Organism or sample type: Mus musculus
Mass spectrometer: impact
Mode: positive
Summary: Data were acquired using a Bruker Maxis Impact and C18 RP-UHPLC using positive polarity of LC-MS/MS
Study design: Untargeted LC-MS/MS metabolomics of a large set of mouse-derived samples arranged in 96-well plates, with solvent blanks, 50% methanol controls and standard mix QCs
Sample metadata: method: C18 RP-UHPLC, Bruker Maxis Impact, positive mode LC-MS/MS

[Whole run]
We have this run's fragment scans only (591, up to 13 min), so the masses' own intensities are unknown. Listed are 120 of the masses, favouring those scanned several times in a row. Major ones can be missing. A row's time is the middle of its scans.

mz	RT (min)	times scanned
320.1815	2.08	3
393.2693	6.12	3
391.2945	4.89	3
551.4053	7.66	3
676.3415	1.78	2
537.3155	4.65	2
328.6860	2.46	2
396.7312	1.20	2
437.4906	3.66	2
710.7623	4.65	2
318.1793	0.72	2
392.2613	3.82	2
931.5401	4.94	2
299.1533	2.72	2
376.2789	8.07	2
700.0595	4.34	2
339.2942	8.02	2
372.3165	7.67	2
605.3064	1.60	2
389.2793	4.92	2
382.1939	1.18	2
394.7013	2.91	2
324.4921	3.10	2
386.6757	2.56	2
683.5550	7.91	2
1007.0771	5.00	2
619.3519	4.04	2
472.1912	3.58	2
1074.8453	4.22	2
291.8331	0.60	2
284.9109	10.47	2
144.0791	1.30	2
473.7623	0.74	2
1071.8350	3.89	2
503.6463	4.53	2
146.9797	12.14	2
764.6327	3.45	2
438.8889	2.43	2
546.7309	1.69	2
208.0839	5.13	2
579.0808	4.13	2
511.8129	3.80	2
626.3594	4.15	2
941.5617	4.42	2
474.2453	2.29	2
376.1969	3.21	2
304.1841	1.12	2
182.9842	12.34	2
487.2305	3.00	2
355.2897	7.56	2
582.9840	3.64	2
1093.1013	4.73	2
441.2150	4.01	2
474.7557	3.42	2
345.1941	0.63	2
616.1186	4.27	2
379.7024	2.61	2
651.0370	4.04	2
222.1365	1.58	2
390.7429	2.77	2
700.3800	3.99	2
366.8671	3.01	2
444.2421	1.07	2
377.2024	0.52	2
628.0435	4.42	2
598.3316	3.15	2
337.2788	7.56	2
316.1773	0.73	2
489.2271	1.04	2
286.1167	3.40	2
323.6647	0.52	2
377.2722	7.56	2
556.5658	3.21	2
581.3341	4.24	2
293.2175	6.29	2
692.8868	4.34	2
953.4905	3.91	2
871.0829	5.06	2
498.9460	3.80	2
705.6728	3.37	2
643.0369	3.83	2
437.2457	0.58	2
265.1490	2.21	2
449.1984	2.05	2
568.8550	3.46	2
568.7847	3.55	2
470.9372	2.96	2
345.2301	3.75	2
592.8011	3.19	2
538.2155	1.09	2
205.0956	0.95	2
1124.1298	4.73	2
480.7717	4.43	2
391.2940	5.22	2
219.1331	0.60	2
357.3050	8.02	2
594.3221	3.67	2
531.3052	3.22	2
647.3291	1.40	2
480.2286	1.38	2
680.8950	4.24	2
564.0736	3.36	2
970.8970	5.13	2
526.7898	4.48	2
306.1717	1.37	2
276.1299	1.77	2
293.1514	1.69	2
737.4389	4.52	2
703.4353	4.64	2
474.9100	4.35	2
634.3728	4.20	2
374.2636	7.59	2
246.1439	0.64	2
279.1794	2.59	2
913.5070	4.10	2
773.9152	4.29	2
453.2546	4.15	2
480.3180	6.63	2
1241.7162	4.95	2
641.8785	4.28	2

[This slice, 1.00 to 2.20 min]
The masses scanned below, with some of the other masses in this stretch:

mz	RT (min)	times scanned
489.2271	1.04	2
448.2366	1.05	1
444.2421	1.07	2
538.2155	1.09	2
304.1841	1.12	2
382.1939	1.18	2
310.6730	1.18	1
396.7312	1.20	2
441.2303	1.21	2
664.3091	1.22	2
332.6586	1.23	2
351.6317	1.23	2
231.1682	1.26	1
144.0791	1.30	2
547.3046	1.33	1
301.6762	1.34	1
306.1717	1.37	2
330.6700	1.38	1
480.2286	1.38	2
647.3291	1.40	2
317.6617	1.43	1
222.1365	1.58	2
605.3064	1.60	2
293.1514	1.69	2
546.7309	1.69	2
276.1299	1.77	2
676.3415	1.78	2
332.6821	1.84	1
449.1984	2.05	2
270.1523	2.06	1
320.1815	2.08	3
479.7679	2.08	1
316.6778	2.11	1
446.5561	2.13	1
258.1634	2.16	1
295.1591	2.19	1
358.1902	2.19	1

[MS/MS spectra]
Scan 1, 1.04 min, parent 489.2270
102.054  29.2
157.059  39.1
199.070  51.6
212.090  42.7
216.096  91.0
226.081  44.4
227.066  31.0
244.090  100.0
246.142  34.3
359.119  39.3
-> Tentatively CCC(C)C(NC(=O)C(CC(N)=O)NC(=O)C(CCC(=O)O)NC(=O)C(N)CC(N)=O)C(=O)O or a related isomer (C19H32N6O9, [M+H]+).
Assigned peaks:
359.119 C13H19N4O8+
226.081 C9H12N3O4+
216.096 C8H14N3O4+
212.090 C10H14NO4+
199.070 C8H11N2O4+
157.059 C6H9N2O3+
102.054 C4H8NO2+
Ranked candidates for C19H32N6O9 [M+H]+:
CCC(C)C(NC(=O)C(CC(N)=O)NC(=O)C(CCC(=O)O)NC(=O)C(N)CC(N)=O)C(=O)O (0.25)
CC(C)CC(NC(=O)C(CC(N)=O)NC(=O)C(CCC(=O)O)NC(=O)C(N)CC(N)=O)C(=O)O (in silico) (0.08)
none of these (0.67)

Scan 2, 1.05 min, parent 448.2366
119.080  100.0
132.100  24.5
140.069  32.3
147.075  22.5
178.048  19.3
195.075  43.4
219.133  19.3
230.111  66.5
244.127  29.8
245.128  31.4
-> Likely formula C18H33N5O8 ([M+H]+, ion C18H34N5O8+).
Assigned peaks:
245.128 C14H17N2O2+
244.127 C10H18N3O4+
230.111 C9H16N3O4+
219.133 C9H19N2O4+
195.075 C9H11N2O3+
178.048 C9H8NO3+
147.075 C5H11N2O3+
140.069 C7H10NO2+
119.080 C4H11N2O2+
Ranked candidates for C18H33N5O8 [M+H]+:
CC(C)CC(NC(=O)C(CO)NC(=O)C(CCC(N)=O)NC(=O)C(N)C(C)O)C(=O)O (in silico) (0.15)
CCC(C)C(NC(=O)C(CO)NC(=O)C(CCC(N)=O)NC(=O)C(N)C(C)O)C(=O)O (in silico) (0.05)
none of these (0.80)

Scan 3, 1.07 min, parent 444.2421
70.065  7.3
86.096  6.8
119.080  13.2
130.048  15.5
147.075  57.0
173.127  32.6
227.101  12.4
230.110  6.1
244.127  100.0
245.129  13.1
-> Likely formula C19H33N5O7 ([M+H]+, ion C19H34N5O7+).
Assigned peaks:
244.127 C10H18N3O4+
227.101 C10H15N2O4+
173.127 C8H17N2O2+
119.080 C4H11N2O2+
86.096 C5H12N+
70.065 C4H8N+
Ranked candidates for C19H33N5O7 [M+H]+:
CCC(C)C(NC(=O)C(N)CO)C(=O)N1CCCC1C(=O)NC(CCC(N)=O)C(=O)O (in silico) (0.13)
CC(C)CC(NC(=O)C(N)CO)C(=O)N1CCCC1C(=O)NC(CCC(N)=O)C(=O)O (in silico) (0.06)
none of these (0.81)

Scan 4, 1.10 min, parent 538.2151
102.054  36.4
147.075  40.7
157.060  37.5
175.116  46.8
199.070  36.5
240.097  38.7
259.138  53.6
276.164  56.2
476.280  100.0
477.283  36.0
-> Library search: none. No confident formula. Low-mass fragments fit 157.060 C6H9N2O3+, 147.075 C5H11N2O3+, 102.054 C4H8NO2+.

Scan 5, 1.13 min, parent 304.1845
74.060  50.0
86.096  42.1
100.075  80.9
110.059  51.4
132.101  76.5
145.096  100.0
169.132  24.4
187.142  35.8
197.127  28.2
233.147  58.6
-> Likely formula C13H25N3O5 ([M+H]+, ion C13H26N3O5+). A better scan would help confirm this.
Assigned peaks:
233.147 C10H21N2O4+ (loss of C3H5NO)
197.127 C10H17N2O2+
187.142 C9H19N2O2+
169.132 C9H17N2O+
145.096 C6H13N2O2+
132.101 C6H14NO2+
110.059 C6H8NO+
100.075 C5H10NO+
86.096 C5H12N+
74.060 C3H8NO+
Ranked candidates for C13H25N3O5 [M+H]+:
Ala-Thr-Leu, CC(C)CC(NC(=O)C(NC(=O)C(C)N)C(C)O)C(=O)O (0.12)
Ala-Thr-Ile, CCC(C)C(NC(=O)C(NC(=O)C(C)N)C(C)O)C(=O)O (0.05)
none of these (0.83)

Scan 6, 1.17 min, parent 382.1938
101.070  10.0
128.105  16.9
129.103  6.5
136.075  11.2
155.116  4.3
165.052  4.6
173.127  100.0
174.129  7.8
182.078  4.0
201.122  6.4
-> Likely formula C18H27N3O6 ([M+H]+, ion C18H28N3O6+). A better scan would help confirm this.
Assigned peaks:
201.122 C9H17N2O3+
173.127 C8H17N2O2+
155.116 C8H15N2O+
136.075 C8H10NO+
129.103 C6H13N2O+
128.105 C7H14NO+
101.070 C4H9N2O+
Ranked candidates for C18H27N3O6 [M+H]+:
Thr-Val-Tyr, CC(C)C(NC(=O)C(N)C(C)O)C(=O)NC(Cc1ccc(O)cc1)C(=O)O (0.45)
none of these (0.55)

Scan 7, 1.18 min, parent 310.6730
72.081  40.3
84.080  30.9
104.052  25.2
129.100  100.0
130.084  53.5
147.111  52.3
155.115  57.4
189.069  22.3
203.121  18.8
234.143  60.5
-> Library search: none. No confident formula. Low-mass fragments fit 84.080 C5H10N+, 72.081 C4H10N+.

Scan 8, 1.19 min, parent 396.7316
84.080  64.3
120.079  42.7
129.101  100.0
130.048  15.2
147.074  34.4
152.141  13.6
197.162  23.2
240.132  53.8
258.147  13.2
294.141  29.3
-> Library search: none. No confident formula. Low-mass fragments fit 84.080 C5H10N+.

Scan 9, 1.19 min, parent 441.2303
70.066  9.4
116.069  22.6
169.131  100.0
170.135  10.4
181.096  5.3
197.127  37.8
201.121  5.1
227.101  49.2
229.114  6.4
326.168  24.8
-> Likely formula C20H32N4O7 ([M+H]+, ion C20H33N4O7+).
Assigned peaks:
326.168 C15H24N3O5+
229.114 C5H17N4O6+
227.101 C10H15N2O4+
197.127 C10H17N2O2+
181.096 C9H13N2O2+
116.069 C5H10NO2+
Ranked candidates for C20H32N4O7 [M+H]+:
CC(C)C(NC(=O)C1CCCN1)C(=O)NC(CCC(=O)O)C(=O)N1CCCC1C(=O)O (in silico) (0.22)
none of these (0.78)

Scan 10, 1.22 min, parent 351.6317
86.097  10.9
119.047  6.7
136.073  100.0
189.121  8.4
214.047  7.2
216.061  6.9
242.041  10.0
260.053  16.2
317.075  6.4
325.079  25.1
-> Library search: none. No confident formula. Low-mass fragments fit 86.097 C5H12N+.

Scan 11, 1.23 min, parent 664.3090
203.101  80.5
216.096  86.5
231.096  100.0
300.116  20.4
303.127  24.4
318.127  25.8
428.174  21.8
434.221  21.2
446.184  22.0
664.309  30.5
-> Likely formula C26H45N7O13 ([M+H]+, ion C26H46N7O13+). Class: Carboxylic acids and derivatives.
Assigned peaks:
664.309 C26H46N7O13+ precursor
300.116 C12H18N3O6+
231.096 C9H15N2O5+
216.096 C8H14N3O4+
203.101 C8H15N2O4+
Ranked candidates for C26H45N7O13 [M+H]+:
CC(C)CC(NC(=O)C(CO)NC(=O)C(CCC(N)=O)NC(=O)C(CO)NC(=O)C(CCC(=O)O)NC(=O)C(N)C(C)O)C(=O)O (in silico) (0.13)
none of these (0.87)

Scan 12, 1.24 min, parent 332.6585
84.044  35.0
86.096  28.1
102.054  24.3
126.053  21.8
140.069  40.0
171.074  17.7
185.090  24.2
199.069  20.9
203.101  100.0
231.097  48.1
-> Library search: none. No confident formula. Low-mass fragments fit 102.054 C4H8NO2+, 86.096 C5H12N+, 84.044 C4H6NO+.

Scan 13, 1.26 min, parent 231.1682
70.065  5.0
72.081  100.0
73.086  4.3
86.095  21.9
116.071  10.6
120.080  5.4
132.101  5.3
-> Likely formula C11H22N2O3 ([M+H]+, ion C11H23N2O3+).
Assigned peaks:
132.101 C6H14NO2+ (loss of C5H9NO)
120.080 C8H10N+
116.071 C5H10NO2+
86.095 C5H12N+
72.081 C4H10N+
70.065 C4H8N+

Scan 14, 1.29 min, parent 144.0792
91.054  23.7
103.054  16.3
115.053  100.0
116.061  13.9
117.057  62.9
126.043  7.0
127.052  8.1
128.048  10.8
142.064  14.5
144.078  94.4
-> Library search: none. No confident formula. Low-mass fragments fit 142.064 C10H8N+, 115.053 C9H7+, 103.054 C8H7+, 91.054 C7H7+.

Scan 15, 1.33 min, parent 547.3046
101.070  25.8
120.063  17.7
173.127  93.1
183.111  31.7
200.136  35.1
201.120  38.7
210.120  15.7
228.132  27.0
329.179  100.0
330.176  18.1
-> Likely formula C23H42N6O9 ([M+H]+, ion C23H43N6O9+). Class: Carboxylic acids and derivatives.
Assigned peaks:
228.132 C10H18N3O3+
173.127 C8H17N2O2+
101.070 C4H9N2O+
Ranked candidates for C23H42N6O9 [M+H]+:
CC(C)C(NC(=O)C(CCC(N)=O)NC(=O)C(NC(=O)C(N)C(C)O)C(C)C)C(=O)NC(C(=O)O)C(C)O (in silico) (0.18)
none of these (0.82)

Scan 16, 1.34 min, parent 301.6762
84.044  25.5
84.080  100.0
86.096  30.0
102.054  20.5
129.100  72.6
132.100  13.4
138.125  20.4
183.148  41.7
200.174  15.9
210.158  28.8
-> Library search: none. No confident formula. Low-mass fragments fit 86.096 C5H12N+, 84.080 C5H10N+, 84.044 C4H6NO+.

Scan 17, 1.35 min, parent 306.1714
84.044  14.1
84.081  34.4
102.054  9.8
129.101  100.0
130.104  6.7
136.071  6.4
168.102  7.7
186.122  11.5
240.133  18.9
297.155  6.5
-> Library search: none. No confident formula. Low-mass fragments fit 168.102 C9H14NO2+, 102.054 C4H8NO2+, 84.081 C5H10N+, 84.044 C4H6NO+.

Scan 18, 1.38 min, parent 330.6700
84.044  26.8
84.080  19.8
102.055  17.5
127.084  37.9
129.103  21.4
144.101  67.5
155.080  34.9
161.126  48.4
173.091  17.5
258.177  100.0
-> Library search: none. No confident formula. Low-mass fragments fit 102.055 C4H8NO2+, 84.080 C5H10N+, 84.044 C4H6NO+.

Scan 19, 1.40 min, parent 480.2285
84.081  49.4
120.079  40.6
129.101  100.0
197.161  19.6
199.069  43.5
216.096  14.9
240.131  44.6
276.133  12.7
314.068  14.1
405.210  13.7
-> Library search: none. No confident formula. Low-mass fragments fit 84.081 C5H10N+.

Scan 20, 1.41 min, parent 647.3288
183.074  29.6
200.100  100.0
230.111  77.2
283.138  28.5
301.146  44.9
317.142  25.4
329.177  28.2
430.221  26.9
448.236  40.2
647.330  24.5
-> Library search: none. No confident formula.

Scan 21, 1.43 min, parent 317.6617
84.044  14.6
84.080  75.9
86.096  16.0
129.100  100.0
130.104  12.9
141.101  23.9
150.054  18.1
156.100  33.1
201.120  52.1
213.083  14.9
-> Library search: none. No confident formula. Low-mass fragments fit 86.096 C5H12N+, 84.080 C5H10N+, 84.044 C4H6NO+.

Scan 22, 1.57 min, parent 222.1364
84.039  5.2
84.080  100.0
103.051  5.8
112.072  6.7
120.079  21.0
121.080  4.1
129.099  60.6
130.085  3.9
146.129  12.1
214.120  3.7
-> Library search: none. Formula candidates: C10H16N5O+ 0.10. Low-mass fragments fit 146.129 C6H16N3O+, 84.080 C5H10N+.

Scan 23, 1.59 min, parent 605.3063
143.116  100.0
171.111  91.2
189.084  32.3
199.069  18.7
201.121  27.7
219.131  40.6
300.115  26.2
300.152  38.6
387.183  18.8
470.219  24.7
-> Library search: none. No confident formula.

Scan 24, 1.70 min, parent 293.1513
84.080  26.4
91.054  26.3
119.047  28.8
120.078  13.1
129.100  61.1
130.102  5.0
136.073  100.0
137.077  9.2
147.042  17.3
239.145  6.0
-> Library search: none. No confident formula. Low-mass fragments fit 91.054 C7H7+, 84.080 C5H10N+.

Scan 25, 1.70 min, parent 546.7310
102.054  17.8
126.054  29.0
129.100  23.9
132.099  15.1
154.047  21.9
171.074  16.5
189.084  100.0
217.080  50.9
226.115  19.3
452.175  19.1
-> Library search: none. No confident formula. Low-mass fragments fit 102.054 C4H8NO2+.

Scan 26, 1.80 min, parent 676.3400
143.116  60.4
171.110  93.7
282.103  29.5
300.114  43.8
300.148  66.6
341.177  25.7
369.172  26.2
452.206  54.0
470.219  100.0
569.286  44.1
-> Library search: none. No confident formula.

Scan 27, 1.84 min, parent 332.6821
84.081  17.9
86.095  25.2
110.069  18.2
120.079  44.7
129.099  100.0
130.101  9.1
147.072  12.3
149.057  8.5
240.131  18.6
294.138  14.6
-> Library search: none. No confident formula. Low-mass fragments fit 86.095 C5H12N+, 84.081 C5H10N+.

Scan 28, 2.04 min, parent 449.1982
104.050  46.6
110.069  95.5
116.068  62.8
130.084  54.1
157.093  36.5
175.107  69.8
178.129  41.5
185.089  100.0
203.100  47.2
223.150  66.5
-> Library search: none. No confident formula. Low-mass fragments fit 104.050 C7H6N+.

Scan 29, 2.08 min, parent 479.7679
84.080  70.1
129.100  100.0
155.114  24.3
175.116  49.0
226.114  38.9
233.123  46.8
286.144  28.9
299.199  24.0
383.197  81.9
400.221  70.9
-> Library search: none. No confident formula. Low-mass fragments fit 84.080 C5H10N+.

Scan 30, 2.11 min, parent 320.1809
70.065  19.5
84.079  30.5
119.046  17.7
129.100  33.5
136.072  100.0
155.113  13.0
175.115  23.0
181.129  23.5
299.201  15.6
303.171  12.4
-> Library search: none. No confident formula. Low-mass fragments fit 84.079 C5H10N+, 70.065 C4H8N+.

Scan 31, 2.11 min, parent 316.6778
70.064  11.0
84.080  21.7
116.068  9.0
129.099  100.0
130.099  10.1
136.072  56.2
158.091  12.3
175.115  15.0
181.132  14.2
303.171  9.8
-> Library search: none. No confident formula. Low-mass fragments fit 84.080 C5H10N+, 70.064 C4H8N+.

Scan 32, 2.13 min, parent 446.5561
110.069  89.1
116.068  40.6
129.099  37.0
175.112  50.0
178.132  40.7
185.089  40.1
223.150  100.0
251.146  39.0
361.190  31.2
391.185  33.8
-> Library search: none. No confident formula.

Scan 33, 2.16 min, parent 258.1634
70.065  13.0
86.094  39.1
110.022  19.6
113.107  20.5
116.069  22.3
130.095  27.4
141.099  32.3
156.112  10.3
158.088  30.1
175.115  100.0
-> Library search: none. No confident formula. Low-mass fragments fit 113.107 C6H13N2+, 70.065 C4H8N+.

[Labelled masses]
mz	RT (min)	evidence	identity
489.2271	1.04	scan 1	tentatively CCC(C)C(NC(=O)C(CC(N)=O)NC(=O)C(CCC(=O)O)NC(=O)C(N)CC(N)=O)C(=O)O or an isomer, C19H32N6O9 [M+H]+
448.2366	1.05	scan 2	probably C18H33N5O8 [M+H]+
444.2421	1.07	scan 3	probably C19H33N5O7 [M+H]+
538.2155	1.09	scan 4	unknown
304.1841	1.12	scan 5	probably C13H25N3O5 [M+H]+
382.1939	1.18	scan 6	probably C18H27N3O6 [M+H]+
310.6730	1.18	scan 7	unknown
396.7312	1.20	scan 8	unknown
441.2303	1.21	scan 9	probably C20H32N4O7 [M+H]+
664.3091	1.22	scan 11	probably C26H45N7O13 [M+H]+
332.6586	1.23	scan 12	unknown
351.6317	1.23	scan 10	unknown
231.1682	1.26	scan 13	probably C11H22N2O3 [M+H]+
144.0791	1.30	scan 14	unknown
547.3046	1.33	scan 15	probably C23H42N6O9 [M+H]+
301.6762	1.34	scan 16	unknown
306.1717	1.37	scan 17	unknown
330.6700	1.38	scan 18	unknown
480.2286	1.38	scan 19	unknown
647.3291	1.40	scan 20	unknown
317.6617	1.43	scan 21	unknown
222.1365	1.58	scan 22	unknown
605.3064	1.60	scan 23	unknown
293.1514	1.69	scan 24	unknown
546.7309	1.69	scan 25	unknown
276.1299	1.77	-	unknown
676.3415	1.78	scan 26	unknown
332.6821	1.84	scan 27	unknown
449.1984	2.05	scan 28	unknown
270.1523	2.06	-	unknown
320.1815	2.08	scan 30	unknown
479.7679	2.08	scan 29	unknown
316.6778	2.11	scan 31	unknown
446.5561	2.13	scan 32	unknown
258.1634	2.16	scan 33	unknown
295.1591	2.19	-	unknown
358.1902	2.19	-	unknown